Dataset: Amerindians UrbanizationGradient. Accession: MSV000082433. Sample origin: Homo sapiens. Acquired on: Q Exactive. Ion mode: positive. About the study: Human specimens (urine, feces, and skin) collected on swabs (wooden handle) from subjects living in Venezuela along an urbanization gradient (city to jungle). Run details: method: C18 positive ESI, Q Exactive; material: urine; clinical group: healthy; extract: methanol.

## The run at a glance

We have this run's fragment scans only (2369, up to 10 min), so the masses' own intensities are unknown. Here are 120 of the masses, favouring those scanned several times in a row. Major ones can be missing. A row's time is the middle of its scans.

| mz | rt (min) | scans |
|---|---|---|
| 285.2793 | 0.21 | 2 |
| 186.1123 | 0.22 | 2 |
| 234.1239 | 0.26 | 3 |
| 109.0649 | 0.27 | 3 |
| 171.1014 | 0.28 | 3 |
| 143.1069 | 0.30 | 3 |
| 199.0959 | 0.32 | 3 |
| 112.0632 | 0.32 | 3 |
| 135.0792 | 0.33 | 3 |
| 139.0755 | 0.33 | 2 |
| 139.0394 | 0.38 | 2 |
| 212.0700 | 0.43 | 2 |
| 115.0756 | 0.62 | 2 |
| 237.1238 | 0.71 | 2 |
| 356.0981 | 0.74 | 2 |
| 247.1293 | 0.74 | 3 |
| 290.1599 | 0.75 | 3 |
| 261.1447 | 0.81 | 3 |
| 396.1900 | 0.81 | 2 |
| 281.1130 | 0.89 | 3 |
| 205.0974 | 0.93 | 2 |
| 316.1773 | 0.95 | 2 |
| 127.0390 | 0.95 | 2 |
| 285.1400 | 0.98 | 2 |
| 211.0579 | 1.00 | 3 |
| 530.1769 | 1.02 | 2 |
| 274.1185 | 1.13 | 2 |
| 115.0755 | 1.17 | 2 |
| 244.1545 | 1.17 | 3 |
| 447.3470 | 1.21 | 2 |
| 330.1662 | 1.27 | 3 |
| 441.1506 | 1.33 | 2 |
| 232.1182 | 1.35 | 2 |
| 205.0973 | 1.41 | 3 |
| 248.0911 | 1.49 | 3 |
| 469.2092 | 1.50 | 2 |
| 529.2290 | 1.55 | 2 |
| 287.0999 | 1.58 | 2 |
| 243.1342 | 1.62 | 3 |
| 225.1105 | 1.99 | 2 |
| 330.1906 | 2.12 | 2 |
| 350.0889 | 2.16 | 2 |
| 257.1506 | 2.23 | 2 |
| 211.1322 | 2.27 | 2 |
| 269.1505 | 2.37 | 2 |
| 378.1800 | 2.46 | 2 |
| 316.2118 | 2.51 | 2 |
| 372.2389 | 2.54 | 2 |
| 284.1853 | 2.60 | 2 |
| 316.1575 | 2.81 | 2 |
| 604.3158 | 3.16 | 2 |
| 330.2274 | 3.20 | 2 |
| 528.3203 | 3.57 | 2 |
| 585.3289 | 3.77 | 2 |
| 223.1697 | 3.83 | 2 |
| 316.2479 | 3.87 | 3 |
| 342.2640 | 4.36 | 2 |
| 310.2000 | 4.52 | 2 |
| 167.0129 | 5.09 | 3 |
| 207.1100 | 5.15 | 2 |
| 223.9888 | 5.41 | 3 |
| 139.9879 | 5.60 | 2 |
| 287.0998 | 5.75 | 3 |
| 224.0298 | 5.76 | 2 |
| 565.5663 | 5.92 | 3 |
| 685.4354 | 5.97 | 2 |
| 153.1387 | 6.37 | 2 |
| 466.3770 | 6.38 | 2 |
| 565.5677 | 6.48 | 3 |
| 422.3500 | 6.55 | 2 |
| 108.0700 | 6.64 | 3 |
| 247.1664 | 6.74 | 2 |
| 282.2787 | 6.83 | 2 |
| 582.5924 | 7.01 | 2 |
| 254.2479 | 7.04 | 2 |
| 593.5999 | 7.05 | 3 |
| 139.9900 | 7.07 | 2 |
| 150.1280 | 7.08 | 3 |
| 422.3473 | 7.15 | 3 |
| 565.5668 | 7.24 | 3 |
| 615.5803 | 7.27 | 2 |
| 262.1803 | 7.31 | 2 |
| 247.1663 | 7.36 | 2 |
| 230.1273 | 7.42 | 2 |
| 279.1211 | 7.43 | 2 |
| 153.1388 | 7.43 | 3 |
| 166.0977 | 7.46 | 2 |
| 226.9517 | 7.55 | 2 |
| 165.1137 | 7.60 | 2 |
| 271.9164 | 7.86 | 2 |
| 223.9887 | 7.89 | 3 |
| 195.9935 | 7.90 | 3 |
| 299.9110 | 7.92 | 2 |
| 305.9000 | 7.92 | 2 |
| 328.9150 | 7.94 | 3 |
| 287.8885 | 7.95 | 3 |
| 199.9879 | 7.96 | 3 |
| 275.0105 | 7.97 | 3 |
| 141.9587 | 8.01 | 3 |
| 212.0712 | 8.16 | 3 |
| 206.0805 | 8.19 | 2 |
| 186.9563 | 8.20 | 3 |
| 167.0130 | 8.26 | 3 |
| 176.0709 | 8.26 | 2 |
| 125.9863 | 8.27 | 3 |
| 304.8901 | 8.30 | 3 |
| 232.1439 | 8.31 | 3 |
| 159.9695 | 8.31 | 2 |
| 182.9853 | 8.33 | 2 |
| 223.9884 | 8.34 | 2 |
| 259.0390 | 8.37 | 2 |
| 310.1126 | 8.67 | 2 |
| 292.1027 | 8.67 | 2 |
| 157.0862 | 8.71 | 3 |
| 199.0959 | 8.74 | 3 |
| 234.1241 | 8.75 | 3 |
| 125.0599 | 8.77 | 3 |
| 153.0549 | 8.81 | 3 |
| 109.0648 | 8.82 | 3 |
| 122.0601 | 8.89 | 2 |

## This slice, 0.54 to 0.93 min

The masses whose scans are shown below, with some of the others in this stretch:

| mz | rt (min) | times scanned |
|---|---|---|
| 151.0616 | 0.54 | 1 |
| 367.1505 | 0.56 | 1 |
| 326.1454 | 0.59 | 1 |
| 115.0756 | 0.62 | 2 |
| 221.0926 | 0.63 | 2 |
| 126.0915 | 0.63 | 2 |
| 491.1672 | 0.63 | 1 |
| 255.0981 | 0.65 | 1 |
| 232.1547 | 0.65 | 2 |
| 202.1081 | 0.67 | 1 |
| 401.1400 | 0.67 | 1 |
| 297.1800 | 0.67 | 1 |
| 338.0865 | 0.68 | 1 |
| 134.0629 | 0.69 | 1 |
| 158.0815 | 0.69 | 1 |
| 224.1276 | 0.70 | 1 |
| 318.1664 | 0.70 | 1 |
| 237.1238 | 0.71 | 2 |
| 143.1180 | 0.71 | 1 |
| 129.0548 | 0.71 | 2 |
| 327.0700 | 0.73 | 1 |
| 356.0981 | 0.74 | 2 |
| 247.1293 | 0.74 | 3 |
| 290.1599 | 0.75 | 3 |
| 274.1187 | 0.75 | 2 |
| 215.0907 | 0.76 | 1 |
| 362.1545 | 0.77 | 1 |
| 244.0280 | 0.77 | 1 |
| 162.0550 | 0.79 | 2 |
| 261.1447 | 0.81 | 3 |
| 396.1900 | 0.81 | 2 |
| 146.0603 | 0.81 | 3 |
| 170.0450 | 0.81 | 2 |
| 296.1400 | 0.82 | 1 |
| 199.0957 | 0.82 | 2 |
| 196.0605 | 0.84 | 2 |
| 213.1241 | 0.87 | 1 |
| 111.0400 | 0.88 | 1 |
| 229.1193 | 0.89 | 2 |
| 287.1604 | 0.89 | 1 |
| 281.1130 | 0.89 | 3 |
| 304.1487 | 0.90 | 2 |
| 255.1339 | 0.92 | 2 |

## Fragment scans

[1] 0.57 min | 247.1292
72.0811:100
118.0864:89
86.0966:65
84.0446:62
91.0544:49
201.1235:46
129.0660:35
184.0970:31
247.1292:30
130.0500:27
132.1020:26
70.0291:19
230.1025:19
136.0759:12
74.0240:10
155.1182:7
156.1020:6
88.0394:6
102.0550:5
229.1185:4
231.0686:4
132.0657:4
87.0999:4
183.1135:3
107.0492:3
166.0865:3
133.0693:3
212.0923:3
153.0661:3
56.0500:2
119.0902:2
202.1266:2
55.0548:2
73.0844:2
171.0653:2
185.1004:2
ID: Likely formula C10H18N2O5 ([M+H]+, ion C10H19N2O5+). Class: Carboxylic acids and derivatives.
Fragment ions:
247.1292 C10H19N2O5+ precursor
230.1025 C10H16NO5+ (NH3 lost)
201.1235 C9H17N2O3+ (CH2O2 lost)
184.0970 C9H14NO3+ (CH5NO2 lost)
156.1020 C8H14NO2+ (C2H5NO3 lost)
155.1182 C8H15N2O+ (C2H4O4 lost)
136.0759 C8H10NO+
132.1020 C6H14NO2+
130.0500 C5H8NO3+
129.0660 C5H9N2O2+
118.0864 C5H12NO2+
102.0550 C4H8NO2+
91.0544 C7H7+
88.0394 C3H6NO2+
86.0966 C5H12N+
84.0446 C4H6NO+
74.0240 C2H4NO2+
72.0811 C4H10N+
70.0291 C3H4NO+
Possible structures for C10H18N2O5 [M+H]+ (probability):
gamma-glutamylvaline, CC(C)C(NC(=O)CCC(N)C(=O)O)C(=O)O 0.25
H-glu-val-oh, CC(C)C(NC(=O)C(N)CCC(=O)O)C(=O)O 0.07
Asp-Ile, CCC(C)C(NC(=O)C(N)CC(=O)O)C(=O)O 0.05
2-amino-5-[[(1S)-1-carboxybutyl]amino]-5-oxopentanoic acid, CCCC(NC(=O)CCC(N)C(=O)O)C(=O)O 0.04
not listed 0.59

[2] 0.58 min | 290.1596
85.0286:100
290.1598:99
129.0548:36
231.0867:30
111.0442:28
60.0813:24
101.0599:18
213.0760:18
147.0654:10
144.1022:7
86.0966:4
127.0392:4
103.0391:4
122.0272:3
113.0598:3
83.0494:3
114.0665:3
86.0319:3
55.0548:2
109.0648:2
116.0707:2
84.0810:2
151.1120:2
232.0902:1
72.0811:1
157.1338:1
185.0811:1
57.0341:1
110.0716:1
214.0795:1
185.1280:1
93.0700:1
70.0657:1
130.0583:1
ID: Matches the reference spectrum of CAR 6:1;O2: C13H23NO6, ion [M+H]+. (acylcarnitine).
Fragment ions:
290.1598 C13H24NO6+ precursor
231.0867 C10H15O6+ (C3H9N lost)
213.0760 C10H13O5+
144.1022 C7H14NO2+
129.0548 C6H9O3+
111.0442 C6H7O2+
103.0391 C4H7O3+
101.0599 C5H9O2+
85.0286 C4H5O2+
83.0494 C5H7O+
60.0813 C3H10N+
57.0341 C3H5O+
55.0548 C4H7+

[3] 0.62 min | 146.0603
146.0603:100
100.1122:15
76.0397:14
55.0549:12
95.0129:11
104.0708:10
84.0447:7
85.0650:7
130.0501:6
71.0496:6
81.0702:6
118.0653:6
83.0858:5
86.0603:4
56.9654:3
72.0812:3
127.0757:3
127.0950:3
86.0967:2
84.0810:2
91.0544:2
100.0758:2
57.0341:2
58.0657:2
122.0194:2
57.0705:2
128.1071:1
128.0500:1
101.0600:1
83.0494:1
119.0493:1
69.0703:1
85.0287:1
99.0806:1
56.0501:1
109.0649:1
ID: Ion formula probably C9H8NO+. Possibly formed in the source.

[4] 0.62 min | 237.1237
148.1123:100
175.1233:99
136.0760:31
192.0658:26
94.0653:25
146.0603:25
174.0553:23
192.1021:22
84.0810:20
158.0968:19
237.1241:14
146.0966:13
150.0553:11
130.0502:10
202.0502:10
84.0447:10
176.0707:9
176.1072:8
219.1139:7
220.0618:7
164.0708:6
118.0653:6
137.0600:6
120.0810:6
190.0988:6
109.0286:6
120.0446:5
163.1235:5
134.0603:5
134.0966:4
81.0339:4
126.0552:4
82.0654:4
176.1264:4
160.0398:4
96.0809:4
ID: The ion is C12H17N2O3+.
Fragment ions:
237.1241 C12H17N2O3+ precursor
219.1139 C12H15N2O2+ (H2O lost)
192.1021 C11H14NO2+ (CH3NO lost)
192.0658 C10H10NO3+ (C2H7N lost)
176.1072 C11H14NO+ (CH3NO2 lost)
176.0707 C10H10NO2+ (C2H7NO lost)
175.1233 C11H15N2+ (CH2O3 lost)
174.0553 C10H8NO2+
164.0708 C9H10NO2+ (C3H7NO lost)
163.1235 C10H15N2+ (C2H2O3 lost)
158.0968 C11H12N+ (CH5NO3 lost)
150.0553 C8H8NO2+ (C4H9NO lost)
148.1123 C10H14N+ (C2H3NO3 lost)
146.0966 C10H12N+ (C2H5NO3 lost)
146.0603 C9H8NO+ (C3H9NO2 lost)
137.0600 C8H9O2+
136.0760 C8H10NO+
134.0966 C9H12N+
134.0603 C8H8NO+
130.0502 C5H8NO3+
126.0552 C6H8NO2+
120.0810 C8H10N+
120.0446 C7H6NO+
118.0653 C8H8N+
109.0286 C6H5O2+
94.0653 C6H8N+
84.0810 C5H10N+
84.0447 C4H6NO+
82.0654 C5H8N+
81.0339 C5H5O+
Possible structures for C12H18N2O4 [M+H-H2O]+ (probability):
pyrraline, NC(CCCCn1c(C=O)ccc1CO)C(=O)O 0.25
not listed 0.75

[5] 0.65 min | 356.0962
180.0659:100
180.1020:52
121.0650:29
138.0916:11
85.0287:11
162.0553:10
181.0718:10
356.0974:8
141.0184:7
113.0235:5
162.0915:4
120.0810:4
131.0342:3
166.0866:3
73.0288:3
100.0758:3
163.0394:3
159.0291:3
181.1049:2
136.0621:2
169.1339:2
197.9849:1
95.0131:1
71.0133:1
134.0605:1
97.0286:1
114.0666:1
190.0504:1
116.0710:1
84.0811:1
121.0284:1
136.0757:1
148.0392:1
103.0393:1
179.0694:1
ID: Ion formula probably C15H18NO9+.
Fragment ions:
356.0974 C15H18NO9+ precursor
180.1020 C10H14NO2+
180.0659 C9H10NO3+
162.0915 C10H12NO+
162.0553 C9H8NO2+
141.0184 C6H5O4+
138.0916 C8H12NO+
121.0650 C8H9O+
113.0235 C5H5O3+
85.0287 C4H5O2+

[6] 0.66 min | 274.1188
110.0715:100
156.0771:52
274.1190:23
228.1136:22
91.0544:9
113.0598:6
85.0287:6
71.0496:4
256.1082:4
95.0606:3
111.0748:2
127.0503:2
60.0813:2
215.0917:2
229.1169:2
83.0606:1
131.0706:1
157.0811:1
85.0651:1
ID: [M+H]+ of C14H15N3O3; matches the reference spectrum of c1cccc(CC(=O)NC(Cc2cnc[nH]2)C(=O)O)c1.
Fragment ions:
274.1190 C14H16N3O3+ precursor
256.1082 C14H14N3O2+ (H2O lost)
228.1136 C13H14N3O+ (CH2O2 lost)
156.0771 C6H10N3O2+ (*NC(Cc1cnc[nH]1)C(=O)O)
110.0715 C5H8N3+ histidine immonium
95.0606 C5H7N2+
91.0544 C7H7+ benzyl/tropylium
83.0606 C4H7N2+ (*Cc1cnc[nH]1)

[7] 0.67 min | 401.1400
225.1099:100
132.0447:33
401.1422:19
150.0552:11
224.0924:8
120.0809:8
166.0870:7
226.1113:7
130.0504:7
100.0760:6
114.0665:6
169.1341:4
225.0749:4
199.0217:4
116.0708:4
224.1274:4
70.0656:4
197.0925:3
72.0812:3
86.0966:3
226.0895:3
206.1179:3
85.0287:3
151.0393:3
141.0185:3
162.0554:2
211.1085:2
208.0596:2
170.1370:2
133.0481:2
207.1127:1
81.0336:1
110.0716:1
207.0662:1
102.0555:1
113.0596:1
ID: Small ions: 166.0870 C9H12NO2+, 130.0504 C5H8NO3+, 120.0809 C8H10N+, 100.0760 C5H10NO+. No confident formula. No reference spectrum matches.

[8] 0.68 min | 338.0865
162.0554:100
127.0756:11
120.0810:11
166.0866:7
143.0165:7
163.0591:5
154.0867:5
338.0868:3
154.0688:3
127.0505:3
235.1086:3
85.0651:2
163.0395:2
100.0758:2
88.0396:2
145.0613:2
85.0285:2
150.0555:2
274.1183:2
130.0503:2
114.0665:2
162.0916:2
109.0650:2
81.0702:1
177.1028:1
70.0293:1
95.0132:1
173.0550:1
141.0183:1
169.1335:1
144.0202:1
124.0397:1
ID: Likely formula C15H15NO8 ([M+H]+, ion C15H16NO8+). Class: Organooxygen compounds.
Fragment ions:
338.0868 C15H16NO8+ precursor
166.0866 C9H12NO2+
162.0554 C9H8NO2+
154.0867 C8H12NO2+
127.0756 C7H11O2+
120.0810 C8H10N+

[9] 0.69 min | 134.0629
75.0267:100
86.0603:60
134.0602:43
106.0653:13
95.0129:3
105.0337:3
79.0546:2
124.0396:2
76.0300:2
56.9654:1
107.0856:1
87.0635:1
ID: [M+H]+ of C5H11NOS; best candidate, uncertain: N-(2-methylsulfanylethyl)acetamide, CSCCNC(C)=O.
Fragment ions:
86.0603 C4H8NO+ (CH4S lost)
75.0267 C3H7S+ (C2H5NO lost)
Possible structures for C5H11NOS [M+H]+ (probability):
N-(2-methylsulfanylethyl)acetamide, CSCCNC(C)=O 0.56
not listed 0.44

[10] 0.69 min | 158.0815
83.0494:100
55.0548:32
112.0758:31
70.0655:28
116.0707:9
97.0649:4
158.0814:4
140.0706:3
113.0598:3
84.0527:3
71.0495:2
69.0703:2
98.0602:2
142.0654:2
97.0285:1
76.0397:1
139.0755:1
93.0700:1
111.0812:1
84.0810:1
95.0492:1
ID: Likely formula C7H11NO3 ([M+H]+, ion C7H12NO3+).
Fragment ions:
158.0814 C7H12NO3+ precursor
116.0707 C5H10NO2+ (C2H2O lost)
112.0758 C6H10NO+ (CH2O2 lost)
97.0649 C6H9O+ (CH3NO2 lost)
83.0494 C5H7O+ (C2H5NO2 lost)
70.0655 C4H8N+ (C3H4O3 lost)
55.0548 C4H7+
Possible structures for C7H11NO3 [M+H]+ (probability):
Tiglylglycine, CC=C(C)C(=O)NCC(=O)O 0.18
CC(C)=CC(=O)NCC(=O)O 0.07
not listed 0.75

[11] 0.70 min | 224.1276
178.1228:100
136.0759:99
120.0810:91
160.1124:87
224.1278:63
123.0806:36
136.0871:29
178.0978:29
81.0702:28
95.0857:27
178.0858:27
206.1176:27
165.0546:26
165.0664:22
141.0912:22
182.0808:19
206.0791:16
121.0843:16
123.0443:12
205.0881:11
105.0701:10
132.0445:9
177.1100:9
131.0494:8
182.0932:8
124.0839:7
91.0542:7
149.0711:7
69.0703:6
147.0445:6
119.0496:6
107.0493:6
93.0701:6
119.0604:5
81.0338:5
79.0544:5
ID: The ion is C12H18NO3+. Class: Carboxylic acids and derivatives.
Fragment ions:
224.1278 C12H18NO3+ precursor
206.1176 C12H16NO2+ (H2O lost)
182.0808 C9H12NO3+ (C3H6 lost)
178.1228 C11H16NO+ (CH2O2 lost)
178.0858 C10H12NO2+ (C2H6O lost)
165.0546 C9H9O3+ (C3H9N lost)
160.1124 C11H14N+ (CH2O2 + H2O lost)
147.0445 C9H7O2+
141.0912 C8H13O2+ (C4H5NO lost)
136.0759 C8H10NO+ (C4H8O2 lost)
131.0494 C9H7O+
123.0806 C8H11O+
123.0443 C7H7O2+
120.0810 C8H10N+
119.0496 C8H7O+
107.0493 C7H7O+
105.0701 C8H9+
95.0857 C7H11+
93.0701 C7H9+
91.0542 C7H7+
81.0702 C6H9+
81.0338 C5H5O+
79.0544 C6H7+
69.0703 C5H9+

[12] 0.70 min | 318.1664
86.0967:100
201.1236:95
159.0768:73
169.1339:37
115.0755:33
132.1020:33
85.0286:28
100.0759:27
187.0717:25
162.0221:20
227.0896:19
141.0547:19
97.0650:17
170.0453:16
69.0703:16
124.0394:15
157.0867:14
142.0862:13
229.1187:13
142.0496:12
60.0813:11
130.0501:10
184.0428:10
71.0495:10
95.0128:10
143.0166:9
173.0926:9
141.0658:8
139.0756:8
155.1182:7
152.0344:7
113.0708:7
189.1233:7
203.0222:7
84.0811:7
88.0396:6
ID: Likely formula C13H23N3O6 ([M+H]+, ion C13H24N3O6+).
Fragment ions:
229.1187 C10H17N2O4+ (C3H7NO2 lost)
227.0896 C9H13N3O4+•
201.1236 C9H17N2O3+
189.1233 C8H17N2O3+
187.0717 C7H11N2O4+
173.0926 C7H13N2O3+
170.0453 C7H8NO4+
169.1339 C9H17N2O+
159.0768 C6H11N2O3+
157.0867 C8H13O3+
155.1182 C8H15N2O+
152.0344 C7H6NO3+
142.0862 C7H12NO2+
142.0496 C6H8NO3+
141.0658 C6H9N2O2+
141.0547 C7H9O3+
139.0756 C8H11O2+
132.1020 C6H14NO2+
130.0501 C5H8NO3+
124.0394 C6H6NO2+
115.0755 C6H11O2+
113.0708 C5H9N2O+
100.0759 C5H10NO+
97.0650 C6H9O+
95.0128 C5H3O2+
88.0396 C3H6NO2+
86.0967 C5H12N+
85.0286 C4H5O2+
84.0811 C5H10N+
71.0495 C4H7O+
69.0703 C5H9+
60.0813 C3H10N+

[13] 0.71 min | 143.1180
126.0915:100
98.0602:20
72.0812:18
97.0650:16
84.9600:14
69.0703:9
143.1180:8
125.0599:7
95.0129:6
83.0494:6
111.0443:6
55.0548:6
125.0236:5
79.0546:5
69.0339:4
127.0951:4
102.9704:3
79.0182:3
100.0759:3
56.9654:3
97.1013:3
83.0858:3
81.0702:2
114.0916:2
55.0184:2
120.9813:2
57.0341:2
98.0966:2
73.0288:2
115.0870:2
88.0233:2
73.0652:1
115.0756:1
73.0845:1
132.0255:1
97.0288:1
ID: The ion is C7H15N2O+.
Fragment ions:
143.1180 C7H15N2O+ precursor
126.0915 C7H12NO+ (NH3 lost)
98.0602 C5H8NO+ (C2H7N lost)
97.0650 C6H9O+ (CH6N2 lost)
83.0494 C5H7O+ (C2H8N2 lost)
79.0546 C6H7+
72.0812 C4H10N+ (C3H5NO lost)
69.0703 C5H9+ (C2H6N2O lost)
55.0548 C4H7+ (C3H8N2O lost)

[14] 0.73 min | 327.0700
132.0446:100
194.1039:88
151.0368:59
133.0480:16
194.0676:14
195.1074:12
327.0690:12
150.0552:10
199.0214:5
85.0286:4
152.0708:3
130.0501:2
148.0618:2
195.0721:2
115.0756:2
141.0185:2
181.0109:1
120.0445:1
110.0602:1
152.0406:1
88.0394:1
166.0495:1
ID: Ion formula probably C12H16NaO9+. This scan alone may not settle the call. Much of the strong signal is not assigned to this ion.

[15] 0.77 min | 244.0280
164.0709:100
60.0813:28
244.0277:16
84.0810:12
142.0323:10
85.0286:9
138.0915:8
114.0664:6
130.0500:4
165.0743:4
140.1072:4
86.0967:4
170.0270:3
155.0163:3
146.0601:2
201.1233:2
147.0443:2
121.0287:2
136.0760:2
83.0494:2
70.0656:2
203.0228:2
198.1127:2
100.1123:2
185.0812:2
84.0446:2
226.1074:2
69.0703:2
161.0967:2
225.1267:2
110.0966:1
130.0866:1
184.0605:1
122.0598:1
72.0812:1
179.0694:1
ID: Neutral losses: SO3 to 164.0709. Formula candidates: C9H10NO5S+ 0.62. The first would be C9H9NO5S as [M+H]+. Under C9H10NO5S+: fragment formulas: 164.0709 C9H10NO2+, 142.0323 C6H8NOS+, 85.0286 C4H5O2+. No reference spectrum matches.

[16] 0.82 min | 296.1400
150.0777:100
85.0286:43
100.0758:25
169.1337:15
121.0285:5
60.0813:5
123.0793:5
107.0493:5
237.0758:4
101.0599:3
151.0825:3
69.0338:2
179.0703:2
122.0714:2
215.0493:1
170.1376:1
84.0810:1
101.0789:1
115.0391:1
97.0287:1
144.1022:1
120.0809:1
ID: Small ions: 150.0777 C6H8N5+, 100.0758 C5H10NO+, 85.0286 C4H5O2+. No confident formula. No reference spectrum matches.

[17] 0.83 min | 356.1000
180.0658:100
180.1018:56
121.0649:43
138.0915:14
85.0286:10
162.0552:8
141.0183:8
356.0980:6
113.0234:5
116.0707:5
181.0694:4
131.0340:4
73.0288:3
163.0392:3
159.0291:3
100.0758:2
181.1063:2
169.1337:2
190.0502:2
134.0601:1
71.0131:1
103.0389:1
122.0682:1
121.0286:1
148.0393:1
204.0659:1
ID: Likely formula C15H17NO9 ([M+H]+, ion C15H18NO9+). Class: Organooxygen compounds.
Fragment ions:
356.0980 C15H18NO9+ precursor
180.1018 C10H14NO2+
180.0658 C9H10NO3+
162.0552 C9H8NO2+
141.0183 C6H5O4+
138.0915 C8H12NO+
131.0340 C5H7O4+
121.0649 C8H9O+
116.0707 C5H10NO2+
113.0234 C5H5O3+
85.0286 C4H5O2+

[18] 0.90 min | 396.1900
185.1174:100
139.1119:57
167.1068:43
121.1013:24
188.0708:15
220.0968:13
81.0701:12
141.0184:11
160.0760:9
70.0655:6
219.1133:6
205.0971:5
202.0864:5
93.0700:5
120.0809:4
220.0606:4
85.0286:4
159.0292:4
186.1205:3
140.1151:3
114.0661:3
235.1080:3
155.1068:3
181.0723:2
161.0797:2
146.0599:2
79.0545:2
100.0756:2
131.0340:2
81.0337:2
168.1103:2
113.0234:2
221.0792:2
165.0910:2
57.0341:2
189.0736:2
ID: Small ions: 121.1013 C9H13+, 81.0701 C6H9+, 70.0655 C4H8N+. No confident formula. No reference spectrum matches.

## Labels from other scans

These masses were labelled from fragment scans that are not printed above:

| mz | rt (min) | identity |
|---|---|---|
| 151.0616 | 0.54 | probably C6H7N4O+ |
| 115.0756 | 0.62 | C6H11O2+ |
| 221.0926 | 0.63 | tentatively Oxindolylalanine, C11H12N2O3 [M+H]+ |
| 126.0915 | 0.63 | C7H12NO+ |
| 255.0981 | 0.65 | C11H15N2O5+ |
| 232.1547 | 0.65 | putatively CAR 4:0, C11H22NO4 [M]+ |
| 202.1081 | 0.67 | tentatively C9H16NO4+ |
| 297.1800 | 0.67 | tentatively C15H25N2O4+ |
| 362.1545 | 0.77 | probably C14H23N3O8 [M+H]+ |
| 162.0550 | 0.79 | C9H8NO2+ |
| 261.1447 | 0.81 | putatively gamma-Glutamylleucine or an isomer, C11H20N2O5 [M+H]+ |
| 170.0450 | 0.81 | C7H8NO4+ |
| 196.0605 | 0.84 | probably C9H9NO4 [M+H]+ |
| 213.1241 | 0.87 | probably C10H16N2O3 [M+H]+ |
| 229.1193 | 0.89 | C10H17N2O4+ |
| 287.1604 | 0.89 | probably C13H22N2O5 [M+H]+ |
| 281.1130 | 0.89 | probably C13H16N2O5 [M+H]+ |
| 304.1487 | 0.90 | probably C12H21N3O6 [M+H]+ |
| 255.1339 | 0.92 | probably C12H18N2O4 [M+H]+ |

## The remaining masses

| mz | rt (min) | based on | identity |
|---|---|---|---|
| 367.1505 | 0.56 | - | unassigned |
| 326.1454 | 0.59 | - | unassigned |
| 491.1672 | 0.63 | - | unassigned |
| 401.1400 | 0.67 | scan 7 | unassigned |
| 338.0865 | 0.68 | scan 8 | probably C15H15NO8 [M+H]+ |
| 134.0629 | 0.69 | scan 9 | tentatively N-(2-methylsulfanylethyl)acetamide, C5H11NOS [M+H]+ |
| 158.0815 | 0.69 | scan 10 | probably C7H11NO3 [M+H]+ |
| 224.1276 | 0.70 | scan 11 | C12H18NO3+ |
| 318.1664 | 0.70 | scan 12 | probably C13H23N3O6 [M+H]+ |
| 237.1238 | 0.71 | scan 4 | C12H17N2O3+ |
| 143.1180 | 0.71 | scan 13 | C7H15N2O+ |
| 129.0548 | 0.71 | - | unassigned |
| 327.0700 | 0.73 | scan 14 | tentatively C12H16NaO9+ (the spectrum may be mixed) |
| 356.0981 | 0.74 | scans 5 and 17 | probably C15H17NO9 [M+H]+ |
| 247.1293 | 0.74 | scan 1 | probably C10H18N2O5 [M+H]+ |
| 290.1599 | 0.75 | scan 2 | putatively CAR 6:1;O2, C13H23NO6 [M+H]+ |
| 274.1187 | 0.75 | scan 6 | putatively O=C(Cc1ccccc1)NC(Cc1cnc[nH]1)C(=O)O, C14H15N3O3 [M+H]+ |
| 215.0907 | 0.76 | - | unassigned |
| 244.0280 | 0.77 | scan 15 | unassigned |
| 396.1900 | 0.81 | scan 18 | unassigned |
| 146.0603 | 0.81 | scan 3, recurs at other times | tentatively C9H8NO+ (perhaps background, or a peak's tail) |
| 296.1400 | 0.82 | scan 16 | unassigned |
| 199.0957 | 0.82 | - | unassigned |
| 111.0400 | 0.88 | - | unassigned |